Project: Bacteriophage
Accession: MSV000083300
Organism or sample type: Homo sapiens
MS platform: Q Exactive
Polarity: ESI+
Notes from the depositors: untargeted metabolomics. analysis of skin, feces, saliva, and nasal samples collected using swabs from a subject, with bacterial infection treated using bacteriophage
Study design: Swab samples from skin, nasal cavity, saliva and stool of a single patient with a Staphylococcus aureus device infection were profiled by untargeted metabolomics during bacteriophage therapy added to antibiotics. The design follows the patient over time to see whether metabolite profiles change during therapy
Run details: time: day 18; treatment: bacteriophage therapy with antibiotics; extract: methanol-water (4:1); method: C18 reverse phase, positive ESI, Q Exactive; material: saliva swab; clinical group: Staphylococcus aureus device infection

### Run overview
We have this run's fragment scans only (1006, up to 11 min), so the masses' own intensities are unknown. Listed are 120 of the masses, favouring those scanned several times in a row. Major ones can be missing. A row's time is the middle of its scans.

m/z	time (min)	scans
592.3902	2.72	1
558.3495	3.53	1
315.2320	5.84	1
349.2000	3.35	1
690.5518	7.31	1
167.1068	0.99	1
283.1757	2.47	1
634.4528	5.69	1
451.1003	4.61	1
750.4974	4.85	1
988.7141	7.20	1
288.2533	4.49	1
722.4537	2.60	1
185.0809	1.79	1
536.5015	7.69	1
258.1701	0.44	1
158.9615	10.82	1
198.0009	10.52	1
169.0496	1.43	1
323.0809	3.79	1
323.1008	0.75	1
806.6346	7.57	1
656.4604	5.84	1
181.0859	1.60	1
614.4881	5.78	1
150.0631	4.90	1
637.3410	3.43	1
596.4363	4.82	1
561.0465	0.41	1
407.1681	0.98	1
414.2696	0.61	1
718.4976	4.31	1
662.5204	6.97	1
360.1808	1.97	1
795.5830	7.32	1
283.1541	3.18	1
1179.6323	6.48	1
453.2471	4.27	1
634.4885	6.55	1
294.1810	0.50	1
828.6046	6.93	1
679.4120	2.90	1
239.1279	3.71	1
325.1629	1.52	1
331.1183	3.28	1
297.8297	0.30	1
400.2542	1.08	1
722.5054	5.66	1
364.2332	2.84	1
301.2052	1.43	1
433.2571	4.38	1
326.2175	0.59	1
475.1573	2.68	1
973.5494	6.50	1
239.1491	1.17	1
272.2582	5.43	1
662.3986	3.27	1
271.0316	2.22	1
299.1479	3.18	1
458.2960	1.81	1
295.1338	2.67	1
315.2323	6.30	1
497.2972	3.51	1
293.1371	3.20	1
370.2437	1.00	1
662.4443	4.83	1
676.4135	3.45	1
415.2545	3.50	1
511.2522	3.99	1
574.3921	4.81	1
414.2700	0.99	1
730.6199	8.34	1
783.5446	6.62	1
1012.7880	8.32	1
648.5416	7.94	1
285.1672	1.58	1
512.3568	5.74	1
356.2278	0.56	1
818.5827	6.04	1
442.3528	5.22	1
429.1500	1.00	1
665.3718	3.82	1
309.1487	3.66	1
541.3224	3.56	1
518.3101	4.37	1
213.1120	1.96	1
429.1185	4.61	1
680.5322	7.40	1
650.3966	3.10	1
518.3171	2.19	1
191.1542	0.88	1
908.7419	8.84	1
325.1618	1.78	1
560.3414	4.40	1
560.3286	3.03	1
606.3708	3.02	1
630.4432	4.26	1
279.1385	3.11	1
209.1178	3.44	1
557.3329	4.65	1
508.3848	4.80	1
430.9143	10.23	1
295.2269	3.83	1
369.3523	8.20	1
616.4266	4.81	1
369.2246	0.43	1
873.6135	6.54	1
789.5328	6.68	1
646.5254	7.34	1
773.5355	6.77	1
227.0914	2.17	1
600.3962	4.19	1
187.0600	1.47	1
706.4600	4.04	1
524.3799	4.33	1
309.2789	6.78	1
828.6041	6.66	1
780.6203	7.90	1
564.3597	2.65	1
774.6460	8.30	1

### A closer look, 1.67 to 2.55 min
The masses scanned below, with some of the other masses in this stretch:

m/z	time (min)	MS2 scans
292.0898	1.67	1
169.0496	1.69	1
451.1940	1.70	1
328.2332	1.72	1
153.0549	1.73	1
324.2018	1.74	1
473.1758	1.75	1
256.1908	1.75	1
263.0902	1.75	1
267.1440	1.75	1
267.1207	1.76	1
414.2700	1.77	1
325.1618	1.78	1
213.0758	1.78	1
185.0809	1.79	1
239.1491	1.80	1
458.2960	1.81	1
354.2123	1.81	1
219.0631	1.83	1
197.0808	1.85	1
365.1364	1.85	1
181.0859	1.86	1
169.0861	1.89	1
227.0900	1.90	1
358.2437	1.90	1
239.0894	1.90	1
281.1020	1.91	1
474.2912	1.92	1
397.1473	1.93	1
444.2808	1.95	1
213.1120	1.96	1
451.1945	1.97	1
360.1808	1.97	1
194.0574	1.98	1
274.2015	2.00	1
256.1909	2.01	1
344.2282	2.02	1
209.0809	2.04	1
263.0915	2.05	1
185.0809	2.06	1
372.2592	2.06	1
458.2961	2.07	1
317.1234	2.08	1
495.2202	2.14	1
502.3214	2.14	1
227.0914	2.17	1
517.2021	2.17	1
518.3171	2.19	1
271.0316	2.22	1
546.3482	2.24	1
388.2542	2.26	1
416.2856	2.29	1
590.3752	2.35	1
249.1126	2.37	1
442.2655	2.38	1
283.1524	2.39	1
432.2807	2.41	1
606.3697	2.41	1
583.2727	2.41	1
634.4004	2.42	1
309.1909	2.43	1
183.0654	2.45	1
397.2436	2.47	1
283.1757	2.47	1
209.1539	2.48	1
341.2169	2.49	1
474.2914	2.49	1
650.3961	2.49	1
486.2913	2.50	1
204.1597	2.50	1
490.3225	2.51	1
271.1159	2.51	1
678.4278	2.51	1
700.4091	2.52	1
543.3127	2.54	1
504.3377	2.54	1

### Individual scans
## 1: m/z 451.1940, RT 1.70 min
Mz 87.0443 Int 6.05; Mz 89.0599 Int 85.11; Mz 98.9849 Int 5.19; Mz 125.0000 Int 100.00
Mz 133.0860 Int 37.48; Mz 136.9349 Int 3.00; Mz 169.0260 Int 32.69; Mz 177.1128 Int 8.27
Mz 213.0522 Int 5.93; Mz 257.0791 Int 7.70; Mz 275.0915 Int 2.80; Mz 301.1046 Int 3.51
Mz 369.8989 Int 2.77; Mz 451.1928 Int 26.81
Ion C16H36O12P+, likely [M+H]+ of C16H35O12P; structure open. Class: Organic phosphoric acids and derivatives.
Possible structures for C16H35O12P [M+H]+ (probability):
- O=P(O)(O)OCCOCCOCCOCCOCCOCCOCCOCCO (in silico) (0.10)
- O=P(O)(OCCOCCOCCOCCO)OCCOCCOCCOCCO (in silico) (0.06)
- none of these (0.84)
Peaks:
- 451.1928 C16H36O12P+ (precursor)
- 257.0791 C8H18O7P+
- 213.0522 C6H14O6P+
- 177.1128 C8H17O4+
- 169.0260 C4H10O5P+
- 133.0860 C6H13O3+
- 125.0000 C2H6O4P+
- 98.9849 H4O4P+
- 89.0599 C4H9O2+
- 87.0443 C4H7O2+

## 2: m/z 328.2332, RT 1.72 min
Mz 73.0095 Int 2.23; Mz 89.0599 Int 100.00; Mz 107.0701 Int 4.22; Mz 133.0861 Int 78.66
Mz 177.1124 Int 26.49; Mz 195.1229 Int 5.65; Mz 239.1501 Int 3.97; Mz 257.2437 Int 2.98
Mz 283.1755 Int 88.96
[M+NH4]+ of C14H30O7; best candidate, uncertain: CCOCCOCCOCCOCCOCCOCCO.
Possible structures for C14H30O7 [M+NH4]+ (probability):
- CCOCCOCCOCCOCCOCCOCCO (0.63)
- none of these (0.37)
Peaks:
- 283.1755 C12H27O7+
- 195.1229 C8H19O5+
- 177.1124 C8H17O4+
- 133.0861 C6H13O3+
- 107.0701 C4H11O3+
- 89.0599 C4H9O2+

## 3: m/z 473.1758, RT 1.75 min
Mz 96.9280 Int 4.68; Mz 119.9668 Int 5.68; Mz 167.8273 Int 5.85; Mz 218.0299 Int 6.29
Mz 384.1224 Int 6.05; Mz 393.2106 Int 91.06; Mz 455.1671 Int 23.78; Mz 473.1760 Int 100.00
Appears at about the same time as scan 1, and the two masses fit one molecule, C16H35O12P, as [M+H]+ there and [M+Na]+ here. The ion is then C16H35NaO12P+.
Peaks:
- 473.1760 C16H35NaO12P+ (precursor)
- 455.1671 C16H33NaO11P+
- 393.2106 C16H34NaO9+

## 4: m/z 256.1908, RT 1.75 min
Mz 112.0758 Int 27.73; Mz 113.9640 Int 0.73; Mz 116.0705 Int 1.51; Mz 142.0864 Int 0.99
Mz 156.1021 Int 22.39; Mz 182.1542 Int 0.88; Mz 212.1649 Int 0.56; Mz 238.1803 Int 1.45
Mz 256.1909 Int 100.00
Composition C14H26NO3+; not identified further.
Peaks:
- 256.1909 C14H26NO3+ (precursor)
- 238.1803 C14H24NO2+
- 156.1021 C8H14NO2+
- 116.0705 C5H10NO2+
- 112.0758 C6H10NO+

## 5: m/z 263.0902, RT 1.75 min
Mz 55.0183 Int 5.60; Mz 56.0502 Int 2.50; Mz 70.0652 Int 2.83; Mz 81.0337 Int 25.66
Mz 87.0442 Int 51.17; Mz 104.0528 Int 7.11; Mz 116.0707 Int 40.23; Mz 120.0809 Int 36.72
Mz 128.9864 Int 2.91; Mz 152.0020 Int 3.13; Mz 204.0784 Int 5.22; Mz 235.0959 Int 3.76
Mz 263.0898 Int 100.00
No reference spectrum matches. No formula scored well. Fragments with one fitting formula: 120.0809 C8H10N+, 116.0707 C5H10NO2+, 87.0442 C4H7O2+, 81.0337 C5H5O+, 70.0652 C4H8N+, 55.0183 C3H3O+. Possible markers: 120.0809 (phenylalanine immonium).

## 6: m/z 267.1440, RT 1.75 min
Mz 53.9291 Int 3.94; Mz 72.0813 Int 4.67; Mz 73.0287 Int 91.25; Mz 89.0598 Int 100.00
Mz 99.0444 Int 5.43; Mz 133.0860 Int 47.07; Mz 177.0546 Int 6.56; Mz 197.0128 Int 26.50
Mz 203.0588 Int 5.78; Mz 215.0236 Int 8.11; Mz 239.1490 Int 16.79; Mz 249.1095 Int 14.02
Ion C11H23O7+, likely [M+H]+ of C11H22O7; structure open.
Possible structures for C11H22O7 [M+H]+ (probability):
- O=COCCOCCOCCOCCOCCO (in silico) (0.23)
- none of these (0.77)
Peaks:
- 239.1490 C10H23O6+
- 133.0860 C6H13O3+
- 99.0444 C5H7O2+
- 89.0598 C4H9O2+
- 73.0287 C3H5O2+

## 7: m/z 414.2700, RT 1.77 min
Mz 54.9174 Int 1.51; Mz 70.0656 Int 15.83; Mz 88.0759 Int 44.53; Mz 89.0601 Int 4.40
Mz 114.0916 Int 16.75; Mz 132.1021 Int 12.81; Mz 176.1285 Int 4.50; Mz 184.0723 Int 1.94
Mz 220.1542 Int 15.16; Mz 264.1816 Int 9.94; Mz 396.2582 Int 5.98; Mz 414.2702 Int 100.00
Formula only (level 4): ion C18H40NO9+; adduct uncertain.
Peaks:
- 414.2702 C18H40NO9+ (precursor)
- 264.1816 C12H26NO5+
- 220.1542 C10H22NO4+
- 176.1285 C8H18NO3+
- 132.1021 C6H14NO2+
- 114.0916 C6H12NO+
- 89.0601 C4H9O2+
- 88.0759 C4H10NO+
- 70.0656 C4H8N+

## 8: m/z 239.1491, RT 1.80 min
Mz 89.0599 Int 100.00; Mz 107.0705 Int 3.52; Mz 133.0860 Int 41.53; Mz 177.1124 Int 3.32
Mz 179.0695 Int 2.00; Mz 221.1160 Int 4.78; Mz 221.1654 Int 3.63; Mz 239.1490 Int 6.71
[M+H]+ of C10H22O6, probably pentaethylene glycol, OCCOCCOCCOCCOCCO.
Possible structures for C10H22O6 [M+H]+ (probability):
- pentaethylene glycol, OCCOCCOCCOCCOCCO (0.89)
- none of these (0.11)
Peaks:
- 239.1490 C10H23O6+ (precursor)
- 133.0860 C6H13O3+ (*CCOCCOCCO)
- 89.0599 C4H9O2+ (*CCOCCO)

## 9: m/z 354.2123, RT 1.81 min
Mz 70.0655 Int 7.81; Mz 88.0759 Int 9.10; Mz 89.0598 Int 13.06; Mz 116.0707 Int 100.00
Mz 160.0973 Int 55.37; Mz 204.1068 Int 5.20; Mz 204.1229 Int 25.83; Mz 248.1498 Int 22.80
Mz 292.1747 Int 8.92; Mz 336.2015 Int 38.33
Composition C15H32NO8+; not identified further.
Peaks:
- 336.2015 C15H30NO7+
- 248.1498 C11H22NO5+
- 204.1229 C9H18NO4+
- 160.0973 C7H14NO3+
- 116.0707 C5H10NO2+
- 89.0598 C4H9O2+
- 88.0759 C4H10NO+
- 70.0655 C4H8N+

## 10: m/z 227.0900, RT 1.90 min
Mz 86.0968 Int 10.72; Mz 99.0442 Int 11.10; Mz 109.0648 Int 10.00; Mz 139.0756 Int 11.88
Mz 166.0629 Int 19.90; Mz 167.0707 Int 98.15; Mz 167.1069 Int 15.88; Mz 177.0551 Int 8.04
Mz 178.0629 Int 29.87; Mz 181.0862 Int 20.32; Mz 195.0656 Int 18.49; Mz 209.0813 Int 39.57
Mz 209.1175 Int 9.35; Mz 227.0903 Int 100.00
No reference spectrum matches. No formula scored well. Fragments with one fitting formula: 167.0707 C9H11O3+, 139.0756 C8H11O2+, 109.0648 C7H9O+, 99.0442 C5H7O2+.

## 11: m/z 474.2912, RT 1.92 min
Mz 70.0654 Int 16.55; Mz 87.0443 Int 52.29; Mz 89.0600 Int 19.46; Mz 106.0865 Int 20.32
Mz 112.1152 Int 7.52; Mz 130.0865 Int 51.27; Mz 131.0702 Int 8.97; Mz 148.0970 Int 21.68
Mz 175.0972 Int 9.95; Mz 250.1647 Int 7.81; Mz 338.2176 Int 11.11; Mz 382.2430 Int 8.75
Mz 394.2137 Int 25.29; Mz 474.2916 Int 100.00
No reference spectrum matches. No formula scored well. Fragments with one fitting formula: 148.0970 C6H14NO3+, 131.0702 C6H11O3+, 130.0865 C6H12NO2+, 106.0865 C4H12NO2+, 89.0600 C4H9O2+, 87.0443 C4H7O2+, 70.0654 C4H8N+. Possible markers: 89.0600 (polyethylene glycol unit), 70.0654 (proline immonium).

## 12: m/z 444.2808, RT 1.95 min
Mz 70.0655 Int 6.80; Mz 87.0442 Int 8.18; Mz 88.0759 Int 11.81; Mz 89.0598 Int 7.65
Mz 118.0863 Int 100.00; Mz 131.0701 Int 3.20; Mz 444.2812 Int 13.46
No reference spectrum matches. Candidate ion formulas, none certain: C19H42NO10+, score 0.88. Assuming C19H42NO10+: peaks explained: 89.0598 C4H9O2+, 87.0442 C4H7O2+.

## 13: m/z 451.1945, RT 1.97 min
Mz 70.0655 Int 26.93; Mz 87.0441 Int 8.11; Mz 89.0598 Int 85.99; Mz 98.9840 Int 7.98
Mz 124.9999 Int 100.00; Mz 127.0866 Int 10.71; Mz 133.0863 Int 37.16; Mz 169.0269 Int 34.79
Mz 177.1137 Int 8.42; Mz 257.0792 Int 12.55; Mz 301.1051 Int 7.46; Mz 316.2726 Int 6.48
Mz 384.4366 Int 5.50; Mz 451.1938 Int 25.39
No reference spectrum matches. No formula scored well. Fragments with one fitting formula: 133.0863 C6H13O3+, 127.0866 C6H11N2O+, 89.0598 C4H9O2+, 87.0441 C4H7O2+, 70.0655 C4H8N+. Possible markers: 133.0863 (polyethylene glycol unit), 89.0598 (polyethylene glycol unit), 70.0655 (proline immonium).

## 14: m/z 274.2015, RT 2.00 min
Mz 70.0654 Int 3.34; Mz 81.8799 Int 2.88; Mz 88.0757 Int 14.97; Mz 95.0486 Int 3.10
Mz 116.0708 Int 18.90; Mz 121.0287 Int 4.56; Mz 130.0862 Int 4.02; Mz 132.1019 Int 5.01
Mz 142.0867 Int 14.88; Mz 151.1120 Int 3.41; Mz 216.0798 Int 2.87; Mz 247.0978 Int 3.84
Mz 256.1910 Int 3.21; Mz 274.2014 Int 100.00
Composition C14H28NO4+; not identified further.
Peaks:
- 274.2014 C14H28NO4+ (precursor)
- 256.1910 C14H26NO3+
- 142.0867 C7H12NO2+
- 132.1019 C6H14NO2+
- 130.0862 C6H12NO2+
- 121.0287 C7H5O2+
- 116.0708 C5H10NO2+
- 95.0486 C6H7O+
- 88.0757 C4H10NO+
- 70.0654 C4H8N+

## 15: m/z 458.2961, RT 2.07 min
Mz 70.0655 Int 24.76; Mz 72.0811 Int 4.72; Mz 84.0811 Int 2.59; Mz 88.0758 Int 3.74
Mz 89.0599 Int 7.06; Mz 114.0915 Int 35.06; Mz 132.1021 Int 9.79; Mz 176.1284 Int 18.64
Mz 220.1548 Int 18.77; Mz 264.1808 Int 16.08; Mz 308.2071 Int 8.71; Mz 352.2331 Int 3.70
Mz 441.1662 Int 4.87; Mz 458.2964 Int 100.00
Ion C20H44NO10+, likely [M+H]+ of C20H43NO10; structure open.
Possible structures for C20H43NO10 [M+H]+ (probability):
- OCCOCCOCCOCCNCCOCCOCCOCCOCCOCCO (0.34)
- OCCOCCOCCOCCOCCNCCOCCOCCOCCOCCO (0.16)
- none of these (0.50)
Peaks:
- 458.2964 C20H44NO10+ (precursor)
- 352.2331 C16H34NO7+
- 308.2071 C14H30NO6+
- 264.1808 C12H26NO5+
- 220.1548 C10H22NO4+
- 176.1284 C8H18NO3+
- 132.1021 C6H14NO2+
- 114.0915 C6H12NO+
- 89.0599 C4H9O2+
- 88.0758 C4H10NO+
- 84.0811 C5H10N+
- 72.0811 C4H10N+
- 70.0655 C4H8N+

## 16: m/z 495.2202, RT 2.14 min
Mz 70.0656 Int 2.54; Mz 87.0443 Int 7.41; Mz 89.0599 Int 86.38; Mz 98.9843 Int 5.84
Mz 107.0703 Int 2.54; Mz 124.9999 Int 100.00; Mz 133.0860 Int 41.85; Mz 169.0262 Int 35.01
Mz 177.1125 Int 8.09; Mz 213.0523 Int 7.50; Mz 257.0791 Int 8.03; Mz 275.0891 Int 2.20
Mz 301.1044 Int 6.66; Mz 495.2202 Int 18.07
Ion C18H40O13P+, likely [M+H]+ of C18H39O13P; structure open. Class: Organic phosphoric acids and derivatives.
Possible structures for C18H39O13P [M+H]+ (probability):
- O=P(O)(O)OCCOCCOCCOCCOCCOCCOCCOCCOCCO (in silico) (0.19)
- tris[2-[2-(2-hydroxyethoxy)ethoxy]ethyl] phosphate, O=P(OCCOCCOCCO)(OCCOCCOCCO)OCCOCCOCCO (0.05)
- none of these (0.76)
Peaks:
- 495.2202 C18H40O13P+ (precursor)
- 301.1044 C10H22O8P+
- 257.0791 C8H18O7P+
- 213.0523 C6H14O6P+
- 177.1125 C8H17O4+
- 169.0262 C4H10O5P+
- 133.0860 C6H13O3+
- 124.9999 C2H6O4P+
- 98.9843 H4O4P+
- 89.0599 C4H9O2+
- 87.0443 C4H7O2+

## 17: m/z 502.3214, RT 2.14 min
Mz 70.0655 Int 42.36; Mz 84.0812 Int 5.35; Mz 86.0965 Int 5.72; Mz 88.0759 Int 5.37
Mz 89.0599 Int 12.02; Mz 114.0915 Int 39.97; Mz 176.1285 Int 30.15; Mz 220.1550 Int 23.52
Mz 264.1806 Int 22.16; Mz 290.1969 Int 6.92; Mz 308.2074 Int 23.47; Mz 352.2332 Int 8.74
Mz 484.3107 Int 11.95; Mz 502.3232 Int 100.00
Ion C22H48NO11+, likely [M+H]+ of C22H47NO11; structure open.
Possible structures for C22H47NO11 [M+H]+ (probability):
- OCCOCCOCCOCCOCCNCCOCCOCCOCCOCCOCCO (0.08)
- OCCOCCOCCOCCNCCOCCOCCOCCOCCOCCOCCO (0.06)
- OCCOCCOCCOCCOCCN(CCO)CCOCCOCCOCCOCCO (in silico) (0.03)
- none of these (0.83)
Peaks:
- 502.3232 C22H48NO11+ (precursor)
- 484.3107 C22H46NO10+
- 352.2332 C16H34NO7+
- 308.2074 C14H30NO6+
- 264.1806 C12H26NO5+
- 220.1550 C10H22NO4+
- 176.1285 C8H18NO3+
- 114.0915 C6H12NO+
- 89.0599 C4H9O2+
- 88.0759 C4H10NO+
- 86.0965 C5H12N+
- 84.0812 C5H10N+
- 70.0655 C4H8N+

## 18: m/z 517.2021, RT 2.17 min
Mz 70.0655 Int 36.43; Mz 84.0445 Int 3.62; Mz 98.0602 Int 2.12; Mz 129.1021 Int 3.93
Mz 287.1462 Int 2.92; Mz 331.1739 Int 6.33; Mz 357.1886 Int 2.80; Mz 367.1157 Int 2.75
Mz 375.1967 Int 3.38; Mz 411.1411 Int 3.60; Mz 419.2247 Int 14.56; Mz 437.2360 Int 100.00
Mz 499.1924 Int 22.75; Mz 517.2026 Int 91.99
Appears at about the same time as scan 16, and together they fit one molecule, C18H39O13P, as [M+H]+ there and [M+Na]+ here. Going by this scan only: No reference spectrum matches. No formula scored well. Precursor loses H2O to 499.1924, HPO3 to 437.2360, H3PO4 to 419.2247. Fragments with one fitting formula: 70.0655 C4H8N+. Possible markers: 70.0655 (proline immonium).

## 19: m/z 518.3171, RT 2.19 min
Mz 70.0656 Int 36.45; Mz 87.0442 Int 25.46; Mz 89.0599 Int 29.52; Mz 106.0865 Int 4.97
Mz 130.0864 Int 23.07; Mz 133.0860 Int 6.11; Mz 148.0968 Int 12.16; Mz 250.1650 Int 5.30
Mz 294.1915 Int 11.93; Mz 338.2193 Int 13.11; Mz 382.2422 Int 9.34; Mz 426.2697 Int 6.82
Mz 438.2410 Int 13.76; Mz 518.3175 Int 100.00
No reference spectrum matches. No formula scored well. Fragments with one fitting formula: 148.0968 C6H14NO3+, 133.0860 C6H13O3+, 130.0864 C6H12NO2+, 106.0865 C4H12NO2+, 89.0599 C4H9O2+, 87.0442 C4H7O2+, 70.0656 C4H8N+. Possible markers: 133.0860 (polyethylene glycol unit), 89.0599 (polyethylene glycol unit), 70.0656 (proline immonium).

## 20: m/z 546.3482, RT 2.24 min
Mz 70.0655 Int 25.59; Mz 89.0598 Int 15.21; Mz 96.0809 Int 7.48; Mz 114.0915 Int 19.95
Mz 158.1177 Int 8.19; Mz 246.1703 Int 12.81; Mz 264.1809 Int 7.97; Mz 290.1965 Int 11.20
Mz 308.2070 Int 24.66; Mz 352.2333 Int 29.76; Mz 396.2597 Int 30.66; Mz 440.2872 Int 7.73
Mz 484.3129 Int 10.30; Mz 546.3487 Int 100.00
Ion C24H52NO12+, likely [M+H]+ of C24H51NO12; structure open.
Possible structures for C24H51NO12 [M+H]+ (probability):
- OCCOCCOCCOCCN(CCOCCOCCOCCO)CCOCCOCCOCCO (0.10)
- none of these (0.90)
Peaks:
- 546.3487 C24H52NO12+ (precursor)
- 484.3129 C22H46NO10+
- 440.2872 C20H42NO9+
- 396.2597 C18H38NO8+
- 352.2333 C16H34NO7+
- 308.2070 C14H30NO6+
- 290.1965 C14H28NO5+
- 264.1809 C12H26NO5+
- 246.1703 C12H24NO4+
- 158.1177 C8H16NO2+
- 114.0915 C6H12NO+
- 96.0809 C6H10N+
- 89.0598 C4H9O2+
- 70.0655 C4H8N+

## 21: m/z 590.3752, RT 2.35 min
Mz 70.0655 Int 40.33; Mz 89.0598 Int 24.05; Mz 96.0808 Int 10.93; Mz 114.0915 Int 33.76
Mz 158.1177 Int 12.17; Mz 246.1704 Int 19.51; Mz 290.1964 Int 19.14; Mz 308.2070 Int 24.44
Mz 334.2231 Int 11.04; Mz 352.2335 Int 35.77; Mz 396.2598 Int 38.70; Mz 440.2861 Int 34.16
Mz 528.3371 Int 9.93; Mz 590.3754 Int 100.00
Best ion formula, uncertain: C26H56NO13+.
Possible structures for C26H55NO13 [M+H]+ (probability):
- OCCOCCOCCOCCOCCOCCNCCOCCOCCOCCOCCOCCOCCO (0.15)
- OCCOCCOCCOCCOCCN(CCOCCOCCOCCO)CCOCCOCCOCCO (in silico) (0.09)
- none of these (0.76)
Peaks:
- 590.3754 C26H56NO13+ (precursor)
- 528.3371 C24H50NO11+
- 440.2861 C20H42NO9+
- 396.2598 C18H38NO8+
- 352.2335 C16H34NO7+
- 308.2070 C14H30NO6+
- 290.1964 C14H28NO5+
- 246.1704 C12H24NO4+
- 158.1177 C8H16NO2+
- 114.0915 C6H12NO+
- 96.0808 C6H10N+
- 89.0598 C4H9O2+
- 70.0655 C4H8N+

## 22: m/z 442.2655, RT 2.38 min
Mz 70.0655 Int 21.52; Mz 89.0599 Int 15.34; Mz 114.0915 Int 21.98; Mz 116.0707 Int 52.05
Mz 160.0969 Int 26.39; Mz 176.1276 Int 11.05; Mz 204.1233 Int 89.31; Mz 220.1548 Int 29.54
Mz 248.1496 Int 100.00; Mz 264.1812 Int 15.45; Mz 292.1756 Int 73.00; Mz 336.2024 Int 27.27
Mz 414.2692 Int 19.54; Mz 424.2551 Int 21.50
Ion C19H40NO10+, likely [M+H]+ of C19H39NO10; structure open.
Possible structures for C19H39NO10 [M+H]+ (probability):
- O=CN(CCOCCOCCOCCO)CCOCCOCCOCCOCCO (in silico) (0.19)
- none of these (0.81)
Peaks:
- 424.2551 C19H38NO9+
- 414.2692 C18H40NO9+
- 336.2024 C15H30NO7+
- 292.1756 C13H26NO6+
- 264.1812 C12H26NO5+
- 248.1496 C11H22NO5+
- 220.1548 C10H22NO4+
- 204.1233 C9H18NO4+
- 176.1276 C8H18NO3+
- 160.0969 C7H14NO3+
- 116.0707 C5H10NO2+
- 114.0915 C6H12NO+
- 89.0599 C4H9O2+
- 70.0655 C4H8N+

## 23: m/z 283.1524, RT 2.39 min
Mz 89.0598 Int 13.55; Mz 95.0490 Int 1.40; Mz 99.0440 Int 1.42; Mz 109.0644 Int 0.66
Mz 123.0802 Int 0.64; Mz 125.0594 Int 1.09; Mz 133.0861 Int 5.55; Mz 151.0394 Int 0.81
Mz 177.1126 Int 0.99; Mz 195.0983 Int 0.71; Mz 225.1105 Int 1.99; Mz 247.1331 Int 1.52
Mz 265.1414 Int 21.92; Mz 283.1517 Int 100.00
Ion C13H24NaO5+, likely [M+Na]+ of C13H24O5; structure open.
Peaks:
- 283.1517 C13H24NaO5+ (precursor)
- 265.1414 C13H22NaO4+
- 225.1105 C10H18NaO4+
- 177.1126 C8H17O4+
- 133.0861 C6H13O3+
- 125.0594 C7H9O2+
- 99.0440 C5H7O2+
- 95.0490 C6H7O+
- 89.0598 C4H9O2+

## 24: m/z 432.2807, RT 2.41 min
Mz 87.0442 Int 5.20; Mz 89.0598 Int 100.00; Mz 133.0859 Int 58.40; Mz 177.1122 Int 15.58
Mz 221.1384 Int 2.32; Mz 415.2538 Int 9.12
[M+NH4]+ of C18H38O10, probably Nonaethylene glycol, OCCOCCOCCOCCOCCOCCOCCOCCOCCO. Class: Organooxygen compounds.
Possible structures for C18H38O10 [M+NH4]+ (probability):
- Nonaethylene glycol, OCCOCCOCCOCCOCCOCCOCCOCCOCCO (0.88)
- none of these (0.12)
Peaks:
- 415.2538 C18H39O10+
- 177.1122 C8H17O4+ (*CCOCCOCCOCCO)
- 133.0859 C6H13O3+ (*CCOCCOCCO)
- 89.0598 C4H9O2+ (*CCOCCO)
- 87.0442 C4H7O2+

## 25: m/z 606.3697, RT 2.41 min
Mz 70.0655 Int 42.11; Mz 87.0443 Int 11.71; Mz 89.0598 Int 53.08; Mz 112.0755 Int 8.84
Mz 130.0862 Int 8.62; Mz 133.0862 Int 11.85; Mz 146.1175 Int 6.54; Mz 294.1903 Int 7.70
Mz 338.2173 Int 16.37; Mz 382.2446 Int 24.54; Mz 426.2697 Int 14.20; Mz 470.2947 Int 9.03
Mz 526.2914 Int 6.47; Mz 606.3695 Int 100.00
Best ion formula, uncertain: C26H56NO14+. This spectrum alone may not be enough to confirm it.
Peaks:
- 606.3695 C26H56NO14+ (precursor)
- 426.2697 C19H40NO9+
- 382.2446 C17H36NO8+
- 338.2173 C15H32NO7+
- 133.0862 C6H13O3+
- 89.0598 C4H9O2+
- 87.0443 C4H7O2+

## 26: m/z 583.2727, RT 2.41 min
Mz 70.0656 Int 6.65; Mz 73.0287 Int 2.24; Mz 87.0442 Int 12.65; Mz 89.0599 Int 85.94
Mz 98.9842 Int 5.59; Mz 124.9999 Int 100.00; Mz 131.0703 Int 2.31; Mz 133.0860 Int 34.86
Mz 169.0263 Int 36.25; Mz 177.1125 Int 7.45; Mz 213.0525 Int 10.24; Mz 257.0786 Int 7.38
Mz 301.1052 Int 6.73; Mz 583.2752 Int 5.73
Composition C22H48O15P+; not identified further. Class: Organic phosphoric acids and derivatives.
Peaks:
- 583.2752 C22H48O15P+ (precursor)
- 301.1052 C10H22O8P+
- 257.0786 C8H18O7P+
- 213.0525 C6H14O6P+
- 177.1125 C8H17O4+
- 169.0263 C4H10O5P+
- 133.0860 C6H13O3+
- 124.9999 C2H6O4P+
- 98.9842 H4O4P+
- 89.0599 C4H9O2+
- 87.0442 C4H7O2+

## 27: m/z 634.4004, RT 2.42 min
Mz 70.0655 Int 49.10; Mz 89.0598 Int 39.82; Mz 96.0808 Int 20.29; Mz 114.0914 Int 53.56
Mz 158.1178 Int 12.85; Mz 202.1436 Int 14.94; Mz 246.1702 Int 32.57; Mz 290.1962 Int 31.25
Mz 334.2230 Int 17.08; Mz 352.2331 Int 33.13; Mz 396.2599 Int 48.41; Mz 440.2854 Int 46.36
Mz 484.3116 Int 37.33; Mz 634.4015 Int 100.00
Best ion formula, uncertain: C28H60NO14+.
Peaks:
- 634.4015 C28H60NO14+ (precursor)
- 484.3116 C22H46NO10+
- 440.2854 C20H42NO9+
- 396.2599 C18H38NO8+
- 352.2331 C16H34NO7+
- 334.2230 C16H32NO6+
- 290.1962 C14H28NO5+
- 246.1702 C12H24NO4+
- 202.1436 C10H20NO3+
- 158.1178 C8H16NO2+
- 114.0914 C6H12NO+
- 96.0808 C6H10N+
- 89.0598 C4H9O2+
- 70.0655 C4H8N+

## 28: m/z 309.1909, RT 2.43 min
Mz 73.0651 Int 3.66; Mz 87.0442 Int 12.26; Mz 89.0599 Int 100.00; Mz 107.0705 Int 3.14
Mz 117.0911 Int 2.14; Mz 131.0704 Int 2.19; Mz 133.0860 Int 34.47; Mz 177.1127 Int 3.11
Ion C14H29O7+, likely [M+H]+ of C14H28O7; structure open.
Possible structures (probability):
- 21-Crown-7, C1COCCOCCOCCOCCOCCOCCO1 as [M+H]+ (0.41)
- heptaethylene glycol, OCCOCCOCCOCCOCCOCCOCCO as [M+H-H2O]+ (0.40)
- none of these (0.19)
Peaks:
- 133.0860 C6H13O3+
- 89.0599 C4H9O2+
- 87.0442 C4H7O2+

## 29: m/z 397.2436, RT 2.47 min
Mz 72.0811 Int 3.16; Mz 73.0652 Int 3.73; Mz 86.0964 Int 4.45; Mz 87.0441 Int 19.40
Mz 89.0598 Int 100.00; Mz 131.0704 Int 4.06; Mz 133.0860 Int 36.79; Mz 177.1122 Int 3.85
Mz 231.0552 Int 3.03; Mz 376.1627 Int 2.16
Appears at about the same time as scan 24, and together they fit one molecule, C18H38O10, as [M+NH4]+ there and [M+H-H2O]+ here. So this ion is probably C18H37O9+.
Possible structures (probability):
- Nonaethylene glycol, OCCOCCOCCOCCOCCOCCOCCOCCOCCO as [M+H-H2O]+ (0.29)
- C=COCCOCCOCCOCCOCCOCCOCCOCCO as [M+H]+ (0.23)
- 1,4,7,10,13,16,19,22,25-nonaoxacycloheptacosane, C1COCCOCCOCCOCCOCCOCCOCCOCCO1 as [M+H]+ (0.11)
- CCOCCOCCOCCOCCOCCOCCOCCC(=O)OC as [M+H]+ (0.06)
- none of these (0.31)
Peaks:
- 133.0860 C6H13O3+
- 131.0704 C6H11O3+
- 89.0598 C4H9O2+
- 87.0441 C4H7O2+

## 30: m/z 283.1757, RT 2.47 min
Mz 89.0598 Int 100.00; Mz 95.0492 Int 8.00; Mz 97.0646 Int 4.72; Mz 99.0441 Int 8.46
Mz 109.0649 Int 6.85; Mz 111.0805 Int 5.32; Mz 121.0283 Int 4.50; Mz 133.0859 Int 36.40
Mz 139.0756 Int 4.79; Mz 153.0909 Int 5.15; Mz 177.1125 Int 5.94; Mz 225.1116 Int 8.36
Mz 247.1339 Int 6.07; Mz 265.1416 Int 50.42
[M+H]+ of C12H26O7, probably Hexaethylene glycol, OCCOCCOCCOCCOCCOCCO. Class: Organooxygen compounds.
Possible structures for C12H26O7 [M+H]+ (probability):
- Hexaethylene glycol, OCCOCCOCCOCCOCCOCCO (0.81)
- none of these (0.19)
Peaks:
- 177.1125 C8H17O4+ (*CCOCCOCCOCCO)
- 153.0909 C9H13O2+
- 139.0756 C8H11O2+
- 133.0859 C6H13O3+ (*CCOCCOCCO)
- 121.0283 C7H5O2+
- 111.0805 C7H11O+
- 109.0649 C7H9O+
- 99.0441 C5H7O2+
- 97.0646 C6H9O+
- 95.0492 C6H7O+
- 89.0598 C4H9O2+ (*CCOCCO)

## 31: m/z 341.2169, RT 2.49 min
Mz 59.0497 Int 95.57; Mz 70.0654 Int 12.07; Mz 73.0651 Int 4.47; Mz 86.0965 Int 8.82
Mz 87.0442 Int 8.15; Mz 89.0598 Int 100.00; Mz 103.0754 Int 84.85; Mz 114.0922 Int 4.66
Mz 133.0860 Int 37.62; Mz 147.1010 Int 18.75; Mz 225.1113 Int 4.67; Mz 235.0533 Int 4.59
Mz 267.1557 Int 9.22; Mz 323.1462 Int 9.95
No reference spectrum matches. No formula scored well. Fragments with one fitting formula: 133.0860 C6H13O3+, 103.0754 C5H11O2+, 89.0598 C4H9O2+, 87.0442 C4H7O2+, 86.0965 C5H12N+, 70.0654 C4H8N+, 59.0497 C3H7O+. Possible markers: 133.0860 (polyethylene glycol unit), 89.0598 (polyethylene glycol unit).

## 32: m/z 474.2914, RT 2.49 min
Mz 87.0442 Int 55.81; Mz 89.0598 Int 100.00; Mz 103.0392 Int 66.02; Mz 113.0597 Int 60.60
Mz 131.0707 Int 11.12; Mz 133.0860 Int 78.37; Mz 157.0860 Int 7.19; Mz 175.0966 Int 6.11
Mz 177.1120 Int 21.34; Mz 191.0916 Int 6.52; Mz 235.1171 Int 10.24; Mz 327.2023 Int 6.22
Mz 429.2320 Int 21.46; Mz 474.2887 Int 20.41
Ion C20H44NO11+, likely [M+NH4]+ of C20H40O11; structure open. This scan alone may not settle the call.
Possible structures for C20H40O11 [M+NH4]+ (probability):
- CCOC(=O)COCCOCCOCCOCCOCCOCCOCCOCCO (in silico) (0.09)
- COC(=O)CCOCCOCCOCCOCCOCCOCCOCCOCCO (0.03)
- none of these (0.88)
Peaks:
- 474.2887 C20H44NO11+ (precursor)
- 327.2023 C14H31O8+
- 235.1171 C10H19O6+
- 191.0916 C8H15O5+
- 177.1120 C8H17O4+
- 175.0966 C8H15O4+
- 157.0860 C8H13O3+
- 133.0860 C6H13O3+
- 131.0707 C6H11O3+
- 113.0597 C6H9O2+
- 103.0392 C4H7O3+
- 89.0598 C4H9O2+
- 87.0442 C4H7O2+

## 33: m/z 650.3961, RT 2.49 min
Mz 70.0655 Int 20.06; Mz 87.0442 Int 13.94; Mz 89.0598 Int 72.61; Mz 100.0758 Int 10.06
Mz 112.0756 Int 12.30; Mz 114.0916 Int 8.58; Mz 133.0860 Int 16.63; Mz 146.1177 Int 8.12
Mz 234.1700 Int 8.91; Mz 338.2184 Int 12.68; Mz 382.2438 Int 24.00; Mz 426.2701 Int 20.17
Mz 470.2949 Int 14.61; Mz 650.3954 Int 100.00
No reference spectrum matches. No formula scored well. Fragments with one fitting formula: 146.1177 C7H16NO2+, 133.0860 C6H13O3+, 114.0916 C6H12NO+, 112.0756 C6H10NO+, 100.0758 C5H10NO+, 89.0598 C4H9O2+, 87.0442 C4H7O2+, 70.0655 C4H8N+. Possible markers: 133.0860 (polyethylene glycol unit), 89.0598 (polyethylene glycol unit), 70.0655 (proline immonium).

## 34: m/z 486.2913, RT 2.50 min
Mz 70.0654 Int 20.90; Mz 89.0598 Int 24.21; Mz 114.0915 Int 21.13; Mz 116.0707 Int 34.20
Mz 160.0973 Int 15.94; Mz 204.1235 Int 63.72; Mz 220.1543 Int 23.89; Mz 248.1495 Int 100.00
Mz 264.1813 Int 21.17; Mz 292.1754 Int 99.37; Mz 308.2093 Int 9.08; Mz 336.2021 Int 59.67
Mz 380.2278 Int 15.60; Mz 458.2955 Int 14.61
Best ion formula, uncertain: C21H44NO11+.
Peaks:
- 458.2955 C20H44NO10+
- 380.2278 C17H34NO8+
- 336.2021 C15H30NO7+
- 292.1754 C13H26NO6+
- 264.1813 C12H26NO5+
- 248.1495 C11H22NO5+
- 220.1543 C10H22NO4+
- 204.1235 C9H18NO4+
- 160.0973 C7H14NO3+
- 116.0707 C5H10NO2+
- 114.0915 C6H12NO+
- 89.0598 C4H9O2+
- 70.0654 C4H8N+

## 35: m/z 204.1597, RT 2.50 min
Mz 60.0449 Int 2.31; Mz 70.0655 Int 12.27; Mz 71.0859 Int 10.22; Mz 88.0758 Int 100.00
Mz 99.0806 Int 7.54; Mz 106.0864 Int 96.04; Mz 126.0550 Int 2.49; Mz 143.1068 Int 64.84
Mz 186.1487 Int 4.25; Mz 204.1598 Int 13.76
Composition C10H22NO3+; not identified further. Class: Fatty Acyls.
Peaks:
- 204.1598 C10H22NO3+ (precursor)
- 186.1487 C10H20NO2+
- 143.1068 C8H15O2+
- 106.0864 C4H12NO2+
- 99.0806 C6H11O+
- 88.0758 C4H10NO+
- 71.0859 C5H11+
- 70.0655 C4H8N+

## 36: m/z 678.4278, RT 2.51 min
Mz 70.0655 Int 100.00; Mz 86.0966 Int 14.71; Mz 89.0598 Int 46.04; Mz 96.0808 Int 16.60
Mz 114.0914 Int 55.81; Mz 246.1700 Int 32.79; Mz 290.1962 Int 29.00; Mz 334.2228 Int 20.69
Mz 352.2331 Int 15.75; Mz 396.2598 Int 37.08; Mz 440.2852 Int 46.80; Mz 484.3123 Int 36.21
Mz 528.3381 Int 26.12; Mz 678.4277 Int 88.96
Best ion formula, uncertain: C30H64NO15+.
Possible structures for C30H63NO15 [M+H]+ (probability):
- OCCOCCOCCOCCOCCN(CCOCCOCCOCCOCCO)CCOCCOCCOCCOCCO (in silico) (0.09)
- OCCOCCOCCOCCOCCOCCOCCNCCOCCOCCOCCOCCOCCOCCOCCO (0.04)
- none of these (0.87)
Peaks:
- 678.4277 C30H64NO15+ (precursor)
- 528.3381 C24H50NO11+
- 484.3123 C22H46NO10+
- 440.2852 C20H42NO9+
- 396.2598 C18H38NO8+
- 352.2331 C16H34NO7+
- 334.2228 C16H32NO6+
- 290.1962 C14H28NO5+
- 246.1700 C12H24NO4+
- 114.0914 C6H12NO+
- 96.0808 C6H10N+
- 89.0598 C4H9O2+
- 86.0966 C5H12N+
- 70.0655 C4H8N+

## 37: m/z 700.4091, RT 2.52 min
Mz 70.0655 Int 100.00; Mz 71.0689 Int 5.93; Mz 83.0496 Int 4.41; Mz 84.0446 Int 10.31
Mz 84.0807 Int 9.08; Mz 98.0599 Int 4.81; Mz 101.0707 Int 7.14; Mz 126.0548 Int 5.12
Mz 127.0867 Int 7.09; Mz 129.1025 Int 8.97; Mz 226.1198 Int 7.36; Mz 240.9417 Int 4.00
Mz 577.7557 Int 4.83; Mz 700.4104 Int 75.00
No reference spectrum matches. No formula scored well. Fragments with one fitting formula: 129.1025 C6H13N2O+, 127.0867 C6H11N2O+, 126.0548 C6H8NO2+, 101.0707 C4H9N2O+, 84.0807 C5H10N+, 84.0446 C4H6NO+, 70.0655 C4H8N+. Possible markers: 70.0655 (proline immonium).

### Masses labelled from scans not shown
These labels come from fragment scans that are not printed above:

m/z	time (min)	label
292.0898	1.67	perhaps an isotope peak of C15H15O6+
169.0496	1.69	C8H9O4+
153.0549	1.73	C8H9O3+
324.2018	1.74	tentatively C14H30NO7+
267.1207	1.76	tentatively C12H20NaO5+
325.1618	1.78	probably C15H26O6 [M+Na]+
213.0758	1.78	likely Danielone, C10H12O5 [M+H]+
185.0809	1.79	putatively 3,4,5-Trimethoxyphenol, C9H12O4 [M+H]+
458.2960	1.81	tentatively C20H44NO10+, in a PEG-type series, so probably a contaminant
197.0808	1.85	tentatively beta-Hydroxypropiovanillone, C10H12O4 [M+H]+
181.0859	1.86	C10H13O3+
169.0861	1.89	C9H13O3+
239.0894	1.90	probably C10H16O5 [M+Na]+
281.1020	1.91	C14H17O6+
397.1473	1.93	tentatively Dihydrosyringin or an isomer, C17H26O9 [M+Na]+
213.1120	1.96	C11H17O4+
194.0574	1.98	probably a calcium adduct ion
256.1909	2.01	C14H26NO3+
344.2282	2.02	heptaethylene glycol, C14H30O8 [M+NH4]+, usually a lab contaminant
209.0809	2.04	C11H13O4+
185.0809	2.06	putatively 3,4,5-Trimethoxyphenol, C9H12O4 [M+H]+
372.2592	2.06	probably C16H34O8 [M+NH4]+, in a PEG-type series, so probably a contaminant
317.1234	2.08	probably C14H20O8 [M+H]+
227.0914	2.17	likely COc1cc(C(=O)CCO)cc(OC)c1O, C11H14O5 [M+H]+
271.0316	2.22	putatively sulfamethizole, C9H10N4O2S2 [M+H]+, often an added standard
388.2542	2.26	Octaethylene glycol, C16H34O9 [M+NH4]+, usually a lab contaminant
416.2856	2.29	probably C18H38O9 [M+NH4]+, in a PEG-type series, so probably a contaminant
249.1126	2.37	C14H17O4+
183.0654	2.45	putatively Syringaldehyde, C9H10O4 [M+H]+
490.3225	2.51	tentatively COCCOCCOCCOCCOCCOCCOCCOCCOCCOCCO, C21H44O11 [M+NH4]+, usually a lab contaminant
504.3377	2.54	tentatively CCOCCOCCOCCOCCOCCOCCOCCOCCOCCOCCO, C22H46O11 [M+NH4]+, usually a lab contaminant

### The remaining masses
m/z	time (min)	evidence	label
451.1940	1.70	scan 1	probably C16H35O12P [M+H]+
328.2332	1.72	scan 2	tentatively CCOCCOCCOCCOCCOCCOCCO, C14H30O7 [M+NH4]+, usually a lab contaminant
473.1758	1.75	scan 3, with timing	probably [M+Na]+ of the molecule that gives 451.1940 (C16H35O12P)
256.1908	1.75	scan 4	C14H26NO3+
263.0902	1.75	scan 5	unassigned
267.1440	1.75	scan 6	probably C11H22O7 [M+H]+
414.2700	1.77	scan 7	C18H40NO9+, in a PEG-type series, so probably a contaminant
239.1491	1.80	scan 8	likely pentaethylene glycol, C10H22O6 [M+H]+, usually a lab contaminant
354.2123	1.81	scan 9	C15H32NO8+
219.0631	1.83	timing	probably [M+Na]+ of the molecule that gives 197.0808 (tentatively beta-Hydroxypropiovanillone)
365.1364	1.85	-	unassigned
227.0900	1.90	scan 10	unassigned
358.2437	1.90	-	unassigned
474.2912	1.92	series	probably an ethoxylated polymer, one of a series 44.026 Da apart in neutral mass
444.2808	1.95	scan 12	unassigned
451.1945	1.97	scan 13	unassigned
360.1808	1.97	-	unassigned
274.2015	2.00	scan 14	C14H28NO4+
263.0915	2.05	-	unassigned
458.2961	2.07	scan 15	probably C20H43NO10 [M+H]+, in a PEG-type series, so probably a contaminant
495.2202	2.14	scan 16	probably C18H39O13P [M+H]+
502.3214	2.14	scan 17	probably C22H47NO11 [M+H]+, in a PEG-type series, so probably a contaminant
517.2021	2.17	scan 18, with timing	probably [M+Na]+ of the molecule that gives 495.2202 (C18H39O13P)
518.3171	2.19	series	probably an ethoxylated polymer, one of a series 44.026 Da apart in neutral mass
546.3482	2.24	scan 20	probably C24H51NO12 [M+H]+, in a PEG-type series, so probably a contaminant
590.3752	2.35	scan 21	tentatively C26H56NO13+, in a PEG-type series, so probably a contaminant
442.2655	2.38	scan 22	probably C19H39NO10 [M+H]+
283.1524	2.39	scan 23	probably C13H24O5 [M+Na]+
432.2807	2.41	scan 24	likely Nonaethylene glycol, C18H38O10 [M+NH4]+, usually a lab contaminant
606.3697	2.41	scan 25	tentatively C26H56NO14+, in a PEG-type series, so probably a contaminant
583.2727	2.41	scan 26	C22H48O15P+
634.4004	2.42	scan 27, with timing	probably [2M+NH4]+ of the molecule that gives 309.1909 (C14H28O7)
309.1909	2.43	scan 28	probably C14H28O7 [M+H]+
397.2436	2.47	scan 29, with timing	probably [M+H-H2O]+ of the molecule that gives 432.2807 (likely Nonaethylene glycol), usually a lab contaminant
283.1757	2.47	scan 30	likely Hexaethylene glycol, C12H26O7 [M+H]+, usually a lab contaminant
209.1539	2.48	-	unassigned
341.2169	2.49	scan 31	unassigned
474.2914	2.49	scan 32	probably C20H40O11 [M+NH4]+, in a PEG-type series, so probably a contaminant
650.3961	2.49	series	probably an ethoxylated polymer, one of a series 44.026 Da apart in neutral mass
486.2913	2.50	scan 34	tentatively C21H44NO11+
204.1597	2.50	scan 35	C10H22NO3+
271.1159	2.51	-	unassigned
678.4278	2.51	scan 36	tentatively C30H64NO15+, in a PEG-type series, so probably a contaminant
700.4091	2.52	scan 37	unassigned
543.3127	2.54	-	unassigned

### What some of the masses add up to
- At 1.70 min, 2 masses probably come from one molecule, C16H35O12P: 451.1940 [M+H]+ and 473.1758 [M+Na]+.
- At 1.85 min, 2 masses probably come from one molecule, tentatively beta-Hydroxypropiovanillone (C10H12O4): 197.0808 [M+H]+ and 219.0631 [M+Na]+.
- At 2.14 min, 2 masses probably come from one molecule, C18H39O13P: 495.2202 [M+H]+ and 517.2021 [M+Na]+.
- At 2.41 min, 2 masses probably come from one molecule, likely Nonaethylene glycol (C18H38O10), usually a lab contaminant: 432.2807 [M+NH4]+ and 397.2436 [M+H-H2O]+.
- At 2.43 min, 2 masses probably come from one molecule, C14H28O7: 309.1909 [M+H]+ and 634.4004 [2M+NH4]+.